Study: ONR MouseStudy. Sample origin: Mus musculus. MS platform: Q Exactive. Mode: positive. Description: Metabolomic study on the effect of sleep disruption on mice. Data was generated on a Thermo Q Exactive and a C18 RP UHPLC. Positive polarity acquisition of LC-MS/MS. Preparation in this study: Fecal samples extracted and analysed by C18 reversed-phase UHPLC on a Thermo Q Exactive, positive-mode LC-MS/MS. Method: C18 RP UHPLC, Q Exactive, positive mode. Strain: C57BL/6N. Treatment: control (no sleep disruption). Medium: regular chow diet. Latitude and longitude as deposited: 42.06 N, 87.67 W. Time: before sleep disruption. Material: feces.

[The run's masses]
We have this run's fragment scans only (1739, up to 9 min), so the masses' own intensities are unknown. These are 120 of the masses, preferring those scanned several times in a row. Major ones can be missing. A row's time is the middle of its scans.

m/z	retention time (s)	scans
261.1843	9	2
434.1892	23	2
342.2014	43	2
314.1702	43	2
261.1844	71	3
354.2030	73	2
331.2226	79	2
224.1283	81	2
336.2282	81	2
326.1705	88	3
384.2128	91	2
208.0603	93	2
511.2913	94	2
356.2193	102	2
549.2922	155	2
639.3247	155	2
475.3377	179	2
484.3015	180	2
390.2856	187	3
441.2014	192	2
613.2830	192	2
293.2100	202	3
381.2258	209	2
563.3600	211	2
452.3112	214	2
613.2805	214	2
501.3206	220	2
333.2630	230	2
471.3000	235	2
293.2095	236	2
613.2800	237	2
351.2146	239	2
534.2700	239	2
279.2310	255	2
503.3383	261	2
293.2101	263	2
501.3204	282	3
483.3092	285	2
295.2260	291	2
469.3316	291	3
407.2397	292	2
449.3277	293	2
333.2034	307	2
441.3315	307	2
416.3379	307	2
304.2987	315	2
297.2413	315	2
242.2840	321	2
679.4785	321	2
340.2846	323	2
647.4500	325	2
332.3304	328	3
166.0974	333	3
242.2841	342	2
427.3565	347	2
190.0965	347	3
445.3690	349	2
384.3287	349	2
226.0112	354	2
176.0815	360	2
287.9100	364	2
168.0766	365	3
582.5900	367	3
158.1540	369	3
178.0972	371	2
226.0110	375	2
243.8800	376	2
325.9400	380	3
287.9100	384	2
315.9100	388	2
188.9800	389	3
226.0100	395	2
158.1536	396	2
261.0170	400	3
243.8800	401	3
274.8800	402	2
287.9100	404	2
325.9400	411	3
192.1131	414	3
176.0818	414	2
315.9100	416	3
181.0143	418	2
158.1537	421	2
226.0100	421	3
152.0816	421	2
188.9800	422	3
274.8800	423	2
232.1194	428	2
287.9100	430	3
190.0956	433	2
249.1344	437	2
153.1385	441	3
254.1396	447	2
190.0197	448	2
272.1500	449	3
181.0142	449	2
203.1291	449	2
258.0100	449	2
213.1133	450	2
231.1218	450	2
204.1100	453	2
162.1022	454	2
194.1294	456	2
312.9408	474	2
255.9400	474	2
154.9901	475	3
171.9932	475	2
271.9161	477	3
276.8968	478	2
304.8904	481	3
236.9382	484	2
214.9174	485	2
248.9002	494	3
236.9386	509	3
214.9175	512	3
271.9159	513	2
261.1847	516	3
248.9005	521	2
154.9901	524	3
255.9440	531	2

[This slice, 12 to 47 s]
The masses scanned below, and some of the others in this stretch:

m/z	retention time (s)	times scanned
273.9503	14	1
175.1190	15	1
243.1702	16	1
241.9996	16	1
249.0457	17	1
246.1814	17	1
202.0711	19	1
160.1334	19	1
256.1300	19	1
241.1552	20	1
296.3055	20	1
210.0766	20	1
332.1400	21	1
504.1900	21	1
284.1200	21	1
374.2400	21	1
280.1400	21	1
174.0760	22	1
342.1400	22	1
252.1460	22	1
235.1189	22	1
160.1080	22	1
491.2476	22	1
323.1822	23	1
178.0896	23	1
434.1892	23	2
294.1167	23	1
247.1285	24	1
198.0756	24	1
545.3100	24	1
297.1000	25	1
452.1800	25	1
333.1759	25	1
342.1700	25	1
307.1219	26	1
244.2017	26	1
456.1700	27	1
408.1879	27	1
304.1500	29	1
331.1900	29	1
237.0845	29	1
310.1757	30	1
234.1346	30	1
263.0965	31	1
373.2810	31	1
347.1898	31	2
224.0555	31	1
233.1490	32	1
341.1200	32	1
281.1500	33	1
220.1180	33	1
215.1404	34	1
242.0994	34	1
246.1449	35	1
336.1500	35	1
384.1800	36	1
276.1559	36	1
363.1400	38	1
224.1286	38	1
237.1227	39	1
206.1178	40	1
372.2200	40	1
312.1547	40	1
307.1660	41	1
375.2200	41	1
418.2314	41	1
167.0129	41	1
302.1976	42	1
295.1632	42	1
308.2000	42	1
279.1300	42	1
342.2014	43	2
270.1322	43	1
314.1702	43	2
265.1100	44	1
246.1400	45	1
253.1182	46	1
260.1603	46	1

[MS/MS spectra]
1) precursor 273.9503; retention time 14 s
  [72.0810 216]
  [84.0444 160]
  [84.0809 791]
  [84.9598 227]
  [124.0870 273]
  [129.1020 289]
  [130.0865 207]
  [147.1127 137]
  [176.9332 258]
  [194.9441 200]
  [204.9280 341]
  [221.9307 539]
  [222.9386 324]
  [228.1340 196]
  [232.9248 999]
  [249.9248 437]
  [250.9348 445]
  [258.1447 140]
Likely inorganic or metal-containing ion. A better scan would help confirm this.

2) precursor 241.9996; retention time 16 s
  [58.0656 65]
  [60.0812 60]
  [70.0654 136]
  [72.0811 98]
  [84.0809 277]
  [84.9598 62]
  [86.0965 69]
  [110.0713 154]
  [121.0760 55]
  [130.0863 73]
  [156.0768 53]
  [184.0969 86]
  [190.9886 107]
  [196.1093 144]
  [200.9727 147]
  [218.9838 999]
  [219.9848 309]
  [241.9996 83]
Likely inorganic or metal-containing ion. A better scan would help confirm this.

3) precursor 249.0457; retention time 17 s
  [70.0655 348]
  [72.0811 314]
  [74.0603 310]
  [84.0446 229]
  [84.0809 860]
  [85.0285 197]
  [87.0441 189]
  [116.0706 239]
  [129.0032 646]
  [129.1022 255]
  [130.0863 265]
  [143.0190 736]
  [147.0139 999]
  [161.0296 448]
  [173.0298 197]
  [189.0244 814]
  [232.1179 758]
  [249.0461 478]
Losses from the precursor: C2H4O2 to 189.0244. No confident formula. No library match.

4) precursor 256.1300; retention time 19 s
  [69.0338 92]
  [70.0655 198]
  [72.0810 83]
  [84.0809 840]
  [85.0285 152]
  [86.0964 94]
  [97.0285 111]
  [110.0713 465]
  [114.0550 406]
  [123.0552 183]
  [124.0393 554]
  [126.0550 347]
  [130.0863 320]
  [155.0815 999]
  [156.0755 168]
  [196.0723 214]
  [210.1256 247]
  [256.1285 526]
Tentative composition C11H18N3O4+. Likely class: Carboxylic acids and derivatives. A better scan would help confirm this.
Assigned peaks:
69.0338: C4H5O+
70.0655: C4H8N+
72.0810: C4H10N+
84.0809: C5H10N+
85.0285: C4H5O2+
86.0964: C5H12N+
97.0285: C5H5O2+
110.0713: C5H8N3+
114.0550: C5H8NO2+
123.0552: C6H7N2O+
124.0393: C6H6NO2+
126.0550: C6H8NO2+
130.0863: C6H12NO2+
155.0815: C7H11N2O2+
196.0723: C8H10N3O3+ (loss of C3H8O)
256.1285: C11H18N3O4+ precursor

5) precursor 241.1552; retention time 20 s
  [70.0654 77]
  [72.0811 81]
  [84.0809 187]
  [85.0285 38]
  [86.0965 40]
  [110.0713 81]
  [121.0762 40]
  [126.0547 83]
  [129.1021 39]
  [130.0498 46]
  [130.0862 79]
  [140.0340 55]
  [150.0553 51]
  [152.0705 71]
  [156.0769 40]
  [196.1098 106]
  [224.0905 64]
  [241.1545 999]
Tentative composition C12H21N2O3+. A better scan would help confirm this.
Assigned peaks:
70.0654: C4H8N+
72.0811: C4H10N+
84.0809: C5H10N+
85.0285: C4H5O2+
86.0965: C5H12N+
121.0762: C7H9N2+
126.0547: C6H8NO2+
129.1021: C6H13N2O+
130.0498: C5H8NO3+
130.0862: C6H12NO2+
140.0340: C6H6NO3+
152.0705: C8H10NO2+ (loss of C4H11NO)
196.1098: C11H16O3+•
241.1545: C12H21N2O3+ precursor

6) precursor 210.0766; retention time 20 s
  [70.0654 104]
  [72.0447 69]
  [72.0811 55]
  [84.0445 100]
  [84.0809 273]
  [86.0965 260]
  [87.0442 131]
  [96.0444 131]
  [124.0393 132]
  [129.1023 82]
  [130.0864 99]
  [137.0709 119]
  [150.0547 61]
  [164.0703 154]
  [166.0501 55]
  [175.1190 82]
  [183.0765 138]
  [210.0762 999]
Ion formula C10H12NO4+; adduct and structure open.
Assigned peaks:
70.0654: C4H8N+
72.0447: C3H6NO+
84.0445: C4H6NO+
87.0442: C4H7O2+
96.0444: C5H6NO+
124.0393: C6H6NO2+ (loss of C4H6O2)
150.0547: C8H8NO2+ (loss of C2H4O2)
164.0703: C9H10NO2+ (loss of CH2O2)
166.0501: C8H8NO3+ (loss of C2H4O)
210.0762: C10H12NO4+ precursor

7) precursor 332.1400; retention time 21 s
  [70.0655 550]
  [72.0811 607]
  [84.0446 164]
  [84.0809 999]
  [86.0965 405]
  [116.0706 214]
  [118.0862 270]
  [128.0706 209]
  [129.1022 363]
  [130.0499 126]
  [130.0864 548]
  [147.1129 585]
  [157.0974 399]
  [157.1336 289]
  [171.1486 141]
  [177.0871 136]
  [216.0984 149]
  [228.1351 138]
By mass alone: 130.0499 C5H8NO3+, 118.0862 C5H12NO2+, 116.0706 C5H10NO2+, 86.0965 C5H12N+, 84.0809 C5H10N+, 84.0446 C4H6NO+, 72.0811 C4H10N+, 70.0655 C4H8N+. Possible markers: 86.0965 (leucine or isoleucine immonium), 84.0809 (lysine or pipecolate immonium), 84.0446 (glutamate or glutamine fragment). No confident formula. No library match.

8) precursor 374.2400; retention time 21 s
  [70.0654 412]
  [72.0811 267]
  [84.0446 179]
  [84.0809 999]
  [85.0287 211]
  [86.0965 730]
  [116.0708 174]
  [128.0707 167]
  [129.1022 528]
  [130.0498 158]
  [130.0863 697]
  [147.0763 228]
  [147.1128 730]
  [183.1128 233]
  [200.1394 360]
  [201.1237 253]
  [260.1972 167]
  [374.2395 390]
Tentatively asparagylleucyllysine, CC(C)CC(NC(=O)C(N)CC(N)=O)C(=O)NC(CCCCN)C(=O)O or a related isomer (C16H31N5O5, [M+H]+).
Chance of each structure for C16H31N5O5 [M+H]+:
0.20 asparagylleucyllysine, CC(C)CC(NC(=O)C(N)CC(N)=O)C(=O)NC(CCCCN)C(=O)O
0.07 asparagylisoleucyllysine, CCC(C)C(NC(=O)C(N)CC(N)=O)C(=O)NC(CCCCN)C(=O)O
0.73 none of these
Assigned peaks:
70.0654: C4H8N+
72.0811: C4H10N+
84.0446: C4H6NO+
84.0809: C5H10N+
85.0287: C4H5O2+
86.0965: C5H12N+
116.0708: C5H10NO2+
128.0707: C6H10NO2+
129.1022: C6H13N2O+
130.0498: C5H8NO3+
130.0863: C6H12NO2+
147.0763: C5H11N2O3+
147.1128: C6H15N2O2+
183.1128: C9H15N2O2+
200.1394: C9H18N3O2+
201.1237: C9H17N2O3+
260.1972: C12H26N3O3+
374.2395: C16H32N5O5+ precursor

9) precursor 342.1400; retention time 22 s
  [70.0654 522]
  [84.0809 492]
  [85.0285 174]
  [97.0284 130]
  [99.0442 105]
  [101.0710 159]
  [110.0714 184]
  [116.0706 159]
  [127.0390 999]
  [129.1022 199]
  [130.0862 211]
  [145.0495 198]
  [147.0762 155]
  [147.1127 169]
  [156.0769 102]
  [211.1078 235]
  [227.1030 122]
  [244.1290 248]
Ion formula C12H24NO10+; adduct and structure open. A better scan would help confirm this.
Assigned peaks:
85.0285: C4H5O2+
97.0284: C5H5O2+
99.0442: C5H7O2+
127.0390: C6H7O3+
145.0495: C6H9O4+

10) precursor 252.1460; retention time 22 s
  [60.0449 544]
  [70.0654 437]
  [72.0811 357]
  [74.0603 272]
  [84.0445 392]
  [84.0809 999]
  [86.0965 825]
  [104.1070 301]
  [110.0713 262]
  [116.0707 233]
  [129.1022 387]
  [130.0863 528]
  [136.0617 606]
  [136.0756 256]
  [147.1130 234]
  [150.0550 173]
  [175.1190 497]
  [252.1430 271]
Tentative composition C11H18N5O2+. Another ion of the same compound would help confirm this.
Assigned peaks:
60.0449: C2H6NO+
70.0654: C4H8N+
72.0811: C4H10N+
74.0603: C3H8NO+
84.0445: C4H6NO+
84.0809: C5H10N+
86.0965: C5H12N+
104.1070: C5H14NO+
110.0713: C5H8N3+
116.0707: C5H10NO2+
129.1022: C6H13N2O+
130.0863: C6H12NO2+
136.0617: C5H6N5+
136.0756: C8H10NO+
147.1130: C6H15N2O2+
150.0550: C8H8NO2+
175.1190: C6H15N4O2+ (loss of C5H3N)
252.1430: C11H18N5O2+ precursor

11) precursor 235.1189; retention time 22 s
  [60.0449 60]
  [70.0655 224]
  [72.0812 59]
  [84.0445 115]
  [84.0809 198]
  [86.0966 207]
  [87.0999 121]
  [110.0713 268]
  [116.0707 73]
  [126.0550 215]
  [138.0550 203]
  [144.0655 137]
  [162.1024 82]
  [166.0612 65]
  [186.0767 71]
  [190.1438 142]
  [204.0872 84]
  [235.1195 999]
Likely Cyclo(his-pro), O=C1C(Cc2cnc[nH]2)N=C(O)C2CCCN12 (C11H14N4O2, [M+H]+). A better scan would help confirm this.
Chance of each structure for C11H14N4O2 [M+H]+:
0.71 Cyclo(his-pro), O=C1C(Cc2cnc[nH]2)N=C(O)C2CCCN12
0.29 none of these
Assigned peaks:
60.0449: C2H6NO+
70.0655: C4H8N+ pyrrolinium (proline/pyrrolidine immonium)
72.0812: C4H10N+
84.0445: C4H6NO+
84.0809: C5H10N+
86.0966: C5H12N+
110.0713: C5H8N3+ histidine immonium
116.0707: C5H10NO2+
126.0550: C6H8NO2+
138.0550: C7H8NO2+ (loss of C4H7N3)
162.1024: C9H12N3+ (loss of C2H3NO2)
166.0612: C7H8N3O2+ (loss of C4H7N)
235.1195: C11H15N4O2+ precursor

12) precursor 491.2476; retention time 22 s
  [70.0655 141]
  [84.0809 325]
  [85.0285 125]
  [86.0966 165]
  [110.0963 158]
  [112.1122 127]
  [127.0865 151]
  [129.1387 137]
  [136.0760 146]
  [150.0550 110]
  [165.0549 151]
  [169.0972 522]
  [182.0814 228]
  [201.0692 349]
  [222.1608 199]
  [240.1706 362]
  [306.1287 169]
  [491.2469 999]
By mass alone: 129.1387 C7H17N2+, 112.1122 C7H14N+, 110.0963 C7H12N+, 86.0966 C5H12N+, 85.0285 C4H5O2+, 84.0809 C5H10N+, 70.0655 C4H8N+. Possible markers: 86.0966 (leucine or isoleucine immonium), 84.0809 (lysine or pipecolate immonium), 70.0655 (proline immonium). No confident formula. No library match.

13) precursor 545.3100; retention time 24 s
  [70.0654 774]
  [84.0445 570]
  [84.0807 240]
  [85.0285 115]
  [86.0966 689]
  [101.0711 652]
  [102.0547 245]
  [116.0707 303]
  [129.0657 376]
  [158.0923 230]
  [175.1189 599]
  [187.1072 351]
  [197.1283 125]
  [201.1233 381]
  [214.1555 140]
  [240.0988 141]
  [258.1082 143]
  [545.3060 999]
By mass alone: 129.0657 C5H9N2O2+, 116.0707 C5H10NO2+, 102.0547 C4H8NO2+, 101.0711 C4H9N2O+, 86.0966 C5H12N+, 85.0285 C4H5O2+, 84.0807 C5H10N+, 84.0445 C4H6NO+, 70.0654 C4H8N+. Possible markers: 86.0966 (leucine or isoleucine immonium), 84.0807 (lysine or pipecolate immonium), 84.0445 (glutamate or glutamine fragment). No confident formula. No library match.

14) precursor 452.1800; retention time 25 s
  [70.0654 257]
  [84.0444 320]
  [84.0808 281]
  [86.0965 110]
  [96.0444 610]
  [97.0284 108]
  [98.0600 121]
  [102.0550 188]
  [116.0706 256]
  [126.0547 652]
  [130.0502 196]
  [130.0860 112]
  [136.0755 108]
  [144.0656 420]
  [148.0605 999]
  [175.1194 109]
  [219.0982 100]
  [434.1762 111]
By mass alone: 144.0656 C6H10NO3+, 130.0502 C5H8NO3+, 116.0706 C5H10NO2+, 102.0550 C4H8NO2+, 86.0965 C5H12N+, 84.0808 C5H10N+, 84.0444 C4H6NO+, 70.0654 C4H8N+. Possible markers: 84.0808 (lysine or pipecolate immonium), 84.0444 (glutamate or glutamine fragment), 70.0654 (proline immonium). Candidate ion formulas, none certain: C24H26N3O6+ 0.10. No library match.

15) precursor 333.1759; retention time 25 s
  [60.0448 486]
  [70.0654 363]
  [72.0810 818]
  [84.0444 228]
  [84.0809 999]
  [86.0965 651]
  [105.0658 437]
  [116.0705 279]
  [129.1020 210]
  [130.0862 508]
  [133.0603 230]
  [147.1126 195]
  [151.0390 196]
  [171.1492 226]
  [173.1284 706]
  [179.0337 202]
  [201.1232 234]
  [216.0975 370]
C13H25N4O6+; most likely C13H24N4O6 as [M+H]+. No structure assigned. A better scan would help confirm this.
Chance of each structure for C13H24N4O6 [M+H]+:
0.13 CC(NC(=O)CNC(=O)C(N)C(C)C)C(=O)NC(CO)C(=O)O (in silico)
0.87 none of these
Assigned peaks:
60.0448: C2H6NO+
70.0654: C4H8N+
72.0810: C4H10N+
84.0444: C4H6NO+
84.0809: C5H10N+
86.0965: C5H12N+
105.0658: C3H9N2O2+
116.0705: C5H10NO2+
129.1020: C6H13N2O+
130.0862: C6H12NO2+
133.0603: C4H9N2O3+
147.1126: C6H15N2O2+
151.0390: C8H7O3+
171.1492: C9H19N2O+
173.1284: C8H17N2O2+
179.0337: C9H7O4+
201.1232: C9H17N2O3+
216.0975: C8H14N3O4+

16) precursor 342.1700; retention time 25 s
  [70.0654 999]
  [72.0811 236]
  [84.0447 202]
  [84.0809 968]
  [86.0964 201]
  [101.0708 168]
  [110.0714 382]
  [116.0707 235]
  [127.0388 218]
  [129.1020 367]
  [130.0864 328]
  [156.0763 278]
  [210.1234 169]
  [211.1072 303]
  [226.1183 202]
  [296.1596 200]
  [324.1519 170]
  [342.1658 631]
By mass alone: 116.0707 C5H10NO2+, 101.0708 C4H9N2O+, 86.0964 C5H12N+, 84.0809 C5H10N+, 84.0447 C4H6NO+, 72.0811 C4H10N+, 70.0654 C4H8N+. Possible markers: 86.0964 (leucine or isoleucine immonium), 84.0809 (lysine or pipecolate immonium), 84.0447 (glutamate or glutamine fragment). No confident formula. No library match.

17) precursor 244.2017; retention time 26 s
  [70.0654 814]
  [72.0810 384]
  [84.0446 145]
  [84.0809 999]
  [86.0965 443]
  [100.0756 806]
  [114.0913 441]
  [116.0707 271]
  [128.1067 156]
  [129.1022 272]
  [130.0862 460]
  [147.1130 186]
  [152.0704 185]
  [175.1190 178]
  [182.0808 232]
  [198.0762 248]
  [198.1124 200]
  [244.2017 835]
Tentative composition C12H26N3O2+.
Assigned peaks:
70.0654: C4H8N+
72.0810: C4H10N+
84.0446: C4H6NO+
84.0809: C5H10N+
86.0965: C5H12N+
100.0756: C5H10NO+
114.0913: C6H12NO+
116.0707: C5H10NO2+
128.1067: C7H14NO+
129.1022: C6H13N2O+
130.0862: C6H12NO2+
147.1130: C6H15N2O2+ (loss of C6H11N)
244.2017: C12H26N3O2+ precursor

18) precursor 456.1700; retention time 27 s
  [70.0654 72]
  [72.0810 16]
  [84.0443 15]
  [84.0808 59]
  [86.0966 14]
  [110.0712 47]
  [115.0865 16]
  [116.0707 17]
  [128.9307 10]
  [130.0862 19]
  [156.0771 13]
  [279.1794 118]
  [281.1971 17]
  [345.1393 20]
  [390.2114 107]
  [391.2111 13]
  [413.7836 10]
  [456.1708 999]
C17H31N5NaO4S2+; most likely C17H31N5O4S2 as [M+Na]+. No structure assigned. Another ion of the same compound would help confirm this.
Assigned peaks:
70.0654: C4H8N+
72.0810: C4H10N+
84.0443: C4H6NO+
84.0808: C5H10N+
86.0966: C5H12N+
110.0712: C5H8N3+
115.0865: C5H11N2O+
116.0707: C5H10NO2+
130.0862: C6H12NO2+
156.0771: C6H10N3O2+
281.1971: C14H25N4O2+
390.2114: C17H29N5NaO4+ (loss of H2S2)
456.1708: C17H31N5NaO4S2+ precursor

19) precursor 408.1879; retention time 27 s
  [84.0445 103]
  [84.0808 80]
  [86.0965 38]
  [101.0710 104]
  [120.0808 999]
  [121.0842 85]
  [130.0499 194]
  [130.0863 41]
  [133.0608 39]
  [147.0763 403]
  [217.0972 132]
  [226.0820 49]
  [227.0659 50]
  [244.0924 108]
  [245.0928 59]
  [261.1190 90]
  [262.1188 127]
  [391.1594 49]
Likely Phe-Asn-Gln, NC(=O)CCC(NC(=O)C(CC(N)=O)NC(=O)C(N)Cc1ccccc1)C(=O)O or a close isomer (C18H25N5O6, [M+H]+). Likely class: Polypeptides.
Assigned peaks:
84.0445: C4H6NO+
84.0808: C5H10N+
101.0710: C4H9N2O+
120.0808: C8H10N+
130.0499: C5H8NO3+
130.0863: C6H12NO2+
147.0763: C5H11N2O3+
217.0972: C12H13N2O2+
226.0820: C9H12N3O4+
227.0659: C9H11N2O5+
244.0924: C9H14N3O5+
245.0928: C13H13N2O3+
261.1190: C9H17N4O5+
262.1188: C13H16N3O3+
391.1594: C18H23N4O6+ (loss of NH3)

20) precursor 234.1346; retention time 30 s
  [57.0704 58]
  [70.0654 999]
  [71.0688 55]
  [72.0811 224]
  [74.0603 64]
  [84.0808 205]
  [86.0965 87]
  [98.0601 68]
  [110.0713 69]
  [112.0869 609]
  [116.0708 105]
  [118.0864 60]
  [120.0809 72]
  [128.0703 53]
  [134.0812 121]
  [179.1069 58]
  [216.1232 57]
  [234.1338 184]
C10H20NO5+; most likely C10H19NO5 as [M+H]+. No structure assigned. A better scan would help confirm this.
Assigned peaks:
57.0704: C4H9+
70.0654: C4H8N+
72.0811: C4H10N+
74.0603: C3H8NO+
84.0808: C5H10N+
86.0965: C5H12N+
98.0601: C5H8NO+
116.0708: C5H10NO2+
118.0864: C5H12NO2+
120.0809: C8H10N+
128.0703: C6H10NO2+
134.0812: C5H12NO3+
216.1232: C10H18NO4+ (loss of H2O)
234.1338: C10H20NO5+ precursor

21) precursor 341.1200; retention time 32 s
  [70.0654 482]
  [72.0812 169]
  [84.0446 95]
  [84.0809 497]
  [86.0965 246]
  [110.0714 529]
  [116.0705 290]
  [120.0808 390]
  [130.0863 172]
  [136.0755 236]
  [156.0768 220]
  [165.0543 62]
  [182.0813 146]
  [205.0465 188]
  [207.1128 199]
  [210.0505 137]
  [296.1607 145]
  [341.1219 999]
By mass alone: 120.0808 C8H10N+, 116.0705 C5H10NO2+, 86.0965 C5H12N+, 84.0809 C5H10N+, 84.0446 C4H6NO+, 72.0812 C4H10N+, 70.0654 C4H8N+. Possible markers: 120.0808 (phenylalanine immonium), 86.0965 (leucine or isoleucine immonium), 84.0809 (lysine or pipecolate immonium). No confident formula. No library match.

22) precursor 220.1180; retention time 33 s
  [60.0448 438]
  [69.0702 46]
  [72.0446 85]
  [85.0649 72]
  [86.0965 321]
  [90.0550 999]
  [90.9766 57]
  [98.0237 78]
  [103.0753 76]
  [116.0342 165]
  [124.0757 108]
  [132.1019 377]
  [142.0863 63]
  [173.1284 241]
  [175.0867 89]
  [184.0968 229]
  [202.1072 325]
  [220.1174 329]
Level 3: C9H17NO5 | [M+H]+ | pantothenic acid or isomer | OCC(C)(C)C(O)C(O)=NCCC(=O)O.
Assigned peaks:
69.0702: C5H9+
72.0446: C3H6NO+
85.0649: C5H9O+
86.0965: C5H12N+
90.0550: C3H8NO2+
98.0237: C4H4NO2+
103.0753: C5H11O2+
116.0342: C4H6NO3+
124.0757: C7H10NO+
142.0863: C7H12NO2+ (loss of C2H6O3)
184.0968: C9H14NO3+ (loss of 2 H2O)
202.1072: C9H16NO4+ (loss of H2O)
220.1174: C9H18NO5+ precursor

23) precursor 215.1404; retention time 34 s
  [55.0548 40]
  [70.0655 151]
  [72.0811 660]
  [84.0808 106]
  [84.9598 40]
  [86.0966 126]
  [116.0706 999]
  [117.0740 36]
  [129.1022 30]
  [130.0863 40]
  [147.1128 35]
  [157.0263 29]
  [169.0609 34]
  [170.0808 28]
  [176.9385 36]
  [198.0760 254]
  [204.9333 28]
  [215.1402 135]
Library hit: Valylproline; C10H18N2O3; [M+H]+; CC(C)C(N)C(=O)N1CCCC1C(=O)O. Stereochemistry is not determined.
Assigned peaks:
55.0548: C4H7+
70.0655: C4H8N+ pyrrolinium (proline/pyrrolidine immonium)
72.0811: C4H10N+ valine immonium
84.0808: C5H10N+
86.0966: C5H12N+
116.0706: C5H10NO2+ (loss of C5H9NO)
170.0808: C8H12NO3+ (loss of C2H7N)
215.1402: C10H19N2O3+ precursor

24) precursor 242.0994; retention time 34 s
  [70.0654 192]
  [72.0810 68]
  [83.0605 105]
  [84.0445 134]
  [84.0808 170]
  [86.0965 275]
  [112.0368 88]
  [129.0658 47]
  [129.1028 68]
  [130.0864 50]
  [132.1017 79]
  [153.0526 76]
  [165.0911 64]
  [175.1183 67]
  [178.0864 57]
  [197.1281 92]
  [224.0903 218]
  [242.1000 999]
Elutes with scan 22, and the two masses fit one molecule, C9H17NO5, as [M+H]+ there and [M+Na]+ here. [M+Na]+ of C9H17NO5; best candidate, uncertain: pantothenic acid, CC(C)(CO)C(O)C(=O)NCCC(=O)O.
Chance of each structure for C9H17NO5 [M+Na]+:
0.63 pantothenic acid, CC(C)(CO)C(O)C(=O)NCCC(=O)O
0.37 none of these
Assigned peaks:
70.0654: C4H8N+
72.0810: C4H10N+
84.0445: C4H6NO+
84.0808: C5H10N+
86.0965: C5H12N+
112.0368: C3H7NNaO2+
130.0864: C6H12NO2+
132.1017: C6H14NO2+
153.0526: C6H10NaO3+ (loss of C3H7NO2)
224.0903: C9H15NNaO4+ (loss of H2O)
242.1000: C9H17NNaO5+ precursor

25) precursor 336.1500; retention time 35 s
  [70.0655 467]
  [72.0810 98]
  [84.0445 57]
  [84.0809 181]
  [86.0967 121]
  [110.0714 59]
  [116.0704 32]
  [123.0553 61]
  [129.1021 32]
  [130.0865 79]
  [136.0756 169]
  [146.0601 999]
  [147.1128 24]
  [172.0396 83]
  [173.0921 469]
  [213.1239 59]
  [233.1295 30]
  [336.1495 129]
By mass alone: 86.0967 C5H12N+, 84.0809 C5H10N+, 84.0445 C4H6NO+, 72.0810 C4H10N+, 70.0655 C4H8N+. Possible markers: 84.0809 (lysine or pipecolate immonium), 70.0655 (proline immonium). No confident formula. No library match.

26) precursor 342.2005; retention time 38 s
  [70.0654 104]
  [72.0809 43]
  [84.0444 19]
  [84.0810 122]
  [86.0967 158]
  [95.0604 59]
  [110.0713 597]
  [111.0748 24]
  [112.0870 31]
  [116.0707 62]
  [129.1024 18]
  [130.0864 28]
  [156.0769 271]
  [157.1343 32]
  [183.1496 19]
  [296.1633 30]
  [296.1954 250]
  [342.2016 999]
Losses from the precursor: CH2O2 to 296.1954. By mass alone: 157.1343 C8H17N2O+, 116.0707 C5H10NO2+, 95.0604 C5H7N2+, 86.0967 C5H12N+, 84.0810 C5H10N+, 72.0809 C4H10N+, 70.0654 C4H8N+. Possible markers: 86.0967 (leucine or isoleucine immonium), 84.0810 (lysine or pipecolate immonium), 70.0654 (proline immonium). Candidate ion formulas, none certain: C16H28N3O5+ 0.35. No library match.

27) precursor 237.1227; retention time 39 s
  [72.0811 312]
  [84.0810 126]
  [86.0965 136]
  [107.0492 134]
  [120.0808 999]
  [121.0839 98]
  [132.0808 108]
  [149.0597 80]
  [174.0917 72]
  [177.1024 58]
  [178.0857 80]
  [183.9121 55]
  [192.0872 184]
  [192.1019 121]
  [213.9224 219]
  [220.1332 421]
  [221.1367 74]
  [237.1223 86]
Elutes with scan 23, and the two masses fit one molecule, C10H18N2O3, as [M+H]+ there and [M+Na]+ here. Without that clue: C12H17N2O3+; most likely C12H16N2O3 as [M+H]+. No structure assigned.
Assigned peaks:
72.0811: C4H10N+
84.0810: C5H10N+
86.0965: C5H12N+
107.0492: C7H7O+
120.0808: C8H10N+
132.0808: C9H10N+
149.0597: C9H9O2+ (loss of C3H8N2O)
174.0917: C11H12NO+ (loss of CH5NO2)
177.1024: C10H13N2O+ (loss of C2H4O2)
178.0857: C10H12NO2+ (loss of C2H5NO)
192.1019: C11H14NO2+ (loss of CH3NO)
237.1223: C12H17N2O3+ precursor

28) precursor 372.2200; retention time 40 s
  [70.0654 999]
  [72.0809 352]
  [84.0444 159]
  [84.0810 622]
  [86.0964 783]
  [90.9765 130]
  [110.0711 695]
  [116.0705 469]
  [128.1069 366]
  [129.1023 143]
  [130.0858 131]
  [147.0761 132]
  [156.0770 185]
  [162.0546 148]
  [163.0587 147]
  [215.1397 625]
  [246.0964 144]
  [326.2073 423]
By mass alone: 147.0761 C5H11N2O3+, 116.0705 C5H10NO2+, 86.0964 C5H12N+, 84.0810 C5H10N+, 84.0444 C4H6NO+, 72.0809 C4H10N+, 70.0654 C4H8N+. Possible markers: 86.0964 (leucine or isoleucine immonium), 84.0810 (lysine or pipecolate immonium), 84.0444 (glutamate or glutamine fragment). No confident formula. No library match.

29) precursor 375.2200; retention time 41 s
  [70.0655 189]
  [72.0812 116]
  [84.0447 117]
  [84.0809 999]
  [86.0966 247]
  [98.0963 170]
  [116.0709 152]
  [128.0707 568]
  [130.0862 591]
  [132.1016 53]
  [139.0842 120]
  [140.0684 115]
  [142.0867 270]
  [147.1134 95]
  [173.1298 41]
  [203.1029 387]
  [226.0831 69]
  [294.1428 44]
By mass alone: 116.0709 C5H10NO2+, 98.0963 C6H12N+, 86.0966 C5H12N+, 84.0809 C5H10N+, 84.0447 C4H6NO+, 72.0812 C4H10N+, 70.0655 C4H8N+. Possible markers: 86.0966 (leucine or isoleucine immonium), 84.0809 (lysine or pipecolate immonium), 70.0655 (proline immonium). No confident formula. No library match.

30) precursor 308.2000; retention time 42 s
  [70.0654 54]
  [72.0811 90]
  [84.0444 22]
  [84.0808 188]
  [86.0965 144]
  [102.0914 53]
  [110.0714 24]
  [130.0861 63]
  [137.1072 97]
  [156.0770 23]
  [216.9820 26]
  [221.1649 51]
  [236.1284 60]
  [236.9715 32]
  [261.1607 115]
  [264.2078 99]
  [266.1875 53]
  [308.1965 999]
By mass alone: 86.0965 C5H12N+, 84.0808 C5H10N+, 84.0444 C4H6NO+, 72.0811 C4H10N+, 70.0654 C4H8N+. Possible markers: 86.0965 (leucine or isoleucine immonium), 84.0808 (lysine or pipecolate immonium), 70.0654 (proline immonium). No confident formula. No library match.

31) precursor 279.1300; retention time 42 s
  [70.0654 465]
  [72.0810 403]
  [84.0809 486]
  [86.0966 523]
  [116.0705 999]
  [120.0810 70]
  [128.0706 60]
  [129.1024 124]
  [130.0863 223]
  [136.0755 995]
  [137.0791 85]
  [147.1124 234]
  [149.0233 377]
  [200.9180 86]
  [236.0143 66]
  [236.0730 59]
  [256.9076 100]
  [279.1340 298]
By mass alone: 147.1124 C6H15N2O2+, 120.0810 C8H10N+, 116.0705 C5H10NO2+, 86.0966 C5H12N+, 84.0809 C5H10N+, 72.0810 C4H10N+, 70.0654 C4H8N+. Possible markers: 86.0966 (leucine or isoleucine immonium), 84.0809 (lysine or pipecolate immonium), 70.0654 (proline immonium). Candidate ion formulas, none certain: C9H19N4O6+ 0.21. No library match.

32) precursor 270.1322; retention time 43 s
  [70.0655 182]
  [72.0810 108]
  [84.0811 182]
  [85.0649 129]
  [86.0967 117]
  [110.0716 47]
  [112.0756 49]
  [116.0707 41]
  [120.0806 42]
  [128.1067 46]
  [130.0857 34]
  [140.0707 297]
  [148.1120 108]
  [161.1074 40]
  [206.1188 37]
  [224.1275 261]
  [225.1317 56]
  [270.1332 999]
Tentative composition C13H20NO5+. A better scan would help confirm this.
Assigned peaks:
70.0655: C4H8N+
72.0810: C4H10N+
84.0811: C5H10N+
85.0649: C5H9O+
86.0967: C5H12N+
112.0756: C6H10NO+
116.0707: C5H10NO2+
120.0806: C8H10N+
128.1067: C7H14NO+
130.0857: C6H12NO2+
140.0707: C7H10NO2+
148.1120: C10H14N+
206.1188: C12H16NO2+ (loss of CH2O2 + H2O)
224.1275: C12H18NO3+ (loss of CH2O2)
270.1332: C13H20NO5+ precursor

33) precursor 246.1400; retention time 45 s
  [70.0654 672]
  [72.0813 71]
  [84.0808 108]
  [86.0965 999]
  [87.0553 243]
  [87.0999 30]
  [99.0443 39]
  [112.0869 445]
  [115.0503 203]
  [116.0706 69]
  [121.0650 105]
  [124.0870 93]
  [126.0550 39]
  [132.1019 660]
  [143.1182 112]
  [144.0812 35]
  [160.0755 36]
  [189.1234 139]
By mass alone: 87.0553 C3H7N2O+. No confident formula. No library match.

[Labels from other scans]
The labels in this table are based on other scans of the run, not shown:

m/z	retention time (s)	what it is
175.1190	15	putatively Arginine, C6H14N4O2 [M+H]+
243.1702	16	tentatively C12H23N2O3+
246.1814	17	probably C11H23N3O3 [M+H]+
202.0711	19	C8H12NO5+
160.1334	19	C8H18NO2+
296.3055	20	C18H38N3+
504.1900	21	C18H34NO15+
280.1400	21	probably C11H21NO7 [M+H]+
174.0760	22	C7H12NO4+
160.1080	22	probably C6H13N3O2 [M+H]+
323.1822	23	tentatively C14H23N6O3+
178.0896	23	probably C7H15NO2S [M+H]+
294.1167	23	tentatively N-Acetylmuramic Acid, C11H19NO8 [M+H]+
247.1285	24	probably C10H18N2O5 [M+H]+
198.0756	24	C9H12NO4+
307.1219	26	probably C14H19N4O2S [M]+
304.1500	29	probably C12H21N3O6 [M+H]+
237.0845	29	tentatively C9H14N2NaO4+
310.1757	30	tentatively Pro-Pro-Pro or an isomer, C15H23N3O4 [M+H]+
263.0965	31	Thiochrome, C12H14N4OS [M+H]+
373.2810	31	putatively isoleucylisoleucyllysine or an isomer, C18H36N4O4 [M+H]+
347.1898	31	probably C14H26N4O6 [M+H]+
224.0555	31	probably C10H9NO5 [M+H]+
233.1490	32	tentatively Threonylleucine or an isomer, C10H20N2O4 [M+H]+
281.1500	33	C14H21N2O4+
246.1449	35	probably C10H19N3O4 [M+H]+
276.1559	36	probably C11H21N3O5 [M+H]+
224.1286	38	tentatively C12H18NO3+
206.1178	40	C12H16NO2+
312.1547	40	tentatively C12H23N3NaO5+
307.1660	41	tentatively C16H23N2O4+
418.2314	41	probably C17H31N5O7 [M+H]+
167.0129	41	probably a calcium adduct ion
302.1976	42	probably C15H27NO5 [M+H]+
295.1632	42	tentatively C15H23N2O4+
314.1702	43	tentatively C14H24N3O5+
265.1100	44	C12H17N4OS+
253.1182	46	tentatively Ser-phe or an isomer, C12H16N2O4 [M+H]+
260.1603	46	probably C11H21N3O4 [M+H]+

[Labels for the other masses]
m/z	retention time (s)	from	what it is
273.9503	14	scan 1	probably an inorganic or metal-containing ion
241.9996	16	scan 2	probably an inorganic or metal-containing ion
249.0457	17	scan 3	not assigned
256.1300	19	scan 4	tentatively C11H18N3O4+
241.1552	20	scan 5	tentatively C12H21N2O3+
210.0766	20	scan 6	C10H12NO4+
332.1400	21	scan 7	not assigned
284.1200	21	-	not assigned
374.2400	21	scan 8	tentatively asparagylleucyllysine or an isomer, C16H31N5O5 [M+H]+
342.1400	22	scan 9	probably C12H24NO10+
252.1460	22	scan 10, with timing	probably [M+NH4]+ of the molecule that gives 235.1189 (likely Cyclo(his-pro))
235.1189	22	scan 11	likely Cyclo(his-pro), C11H14N4O2 [M+H]+
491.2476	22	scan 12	not assigned
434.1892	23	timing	probably [M+H]+ of the molecule that gives 456.1700 (C17H31N5O4S2)
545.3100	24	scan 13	not assigned
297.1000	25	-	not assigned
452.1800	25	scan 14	not assigned
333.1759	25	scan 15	probably C13H24N4O6 [M+H]+
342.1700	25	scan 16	not assigned
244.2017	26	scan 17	tentatively C12H26N3O2+
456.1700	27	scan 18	probably C17H31N5O4S2 [M+Na]+
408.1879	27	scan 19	likely Phe-Asn-Gln or an isomer, C18H25N5O6 [M+H]+
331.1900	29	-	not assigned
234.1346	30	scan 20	probably C10H19NO5 [M+H]+
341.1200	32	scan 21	not assigned
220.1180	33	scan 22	tentatively pantothenic acid or an isomer, C9H17NO5 [M+H]+
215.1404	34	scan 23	putatively Valylproline, C10H18N2O3 [M+H]+
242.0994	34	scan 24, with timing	probably [M+Na]+ of the molecule that gives 220.1180 (tentatively pantothenic acid or an isomer)
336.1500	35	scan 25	not assigned
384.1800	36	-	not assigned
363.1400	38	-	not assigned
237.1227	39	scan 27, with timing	probably C12H16N2O3 [M+H]+, though it may just be [M+Na]+ of the molecule that gives 215.1404 (putatively Valylproline)
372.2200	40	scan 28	not assigned
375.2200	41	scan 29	not assigned
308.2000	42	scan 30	not assigned
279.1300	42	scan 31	not assigned
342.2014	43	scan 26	not assigned
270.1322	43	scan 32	tentatively C13H20NO5+
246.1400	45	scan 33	not assigned

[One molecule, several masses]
- At 22 s, 2 masses probably come from one molecule, likely Cyclo(his-pro) (C11H14N4O2): 235.1189 [M+H]+ and 252.1460 [M+NH4]+.
- At 27 s, 2 masses probably come from one molecule, C17H31N5O4S2: 456.1700 [M+Na]+ and 434.1892 [M+H]+.
- At 33 s, 2 masses probably come from one molecule, tentatively pantothenic acid or an isomer (C9H17NO5): 220.1180 [M+H]+ and 242.0994 [M+Na]+.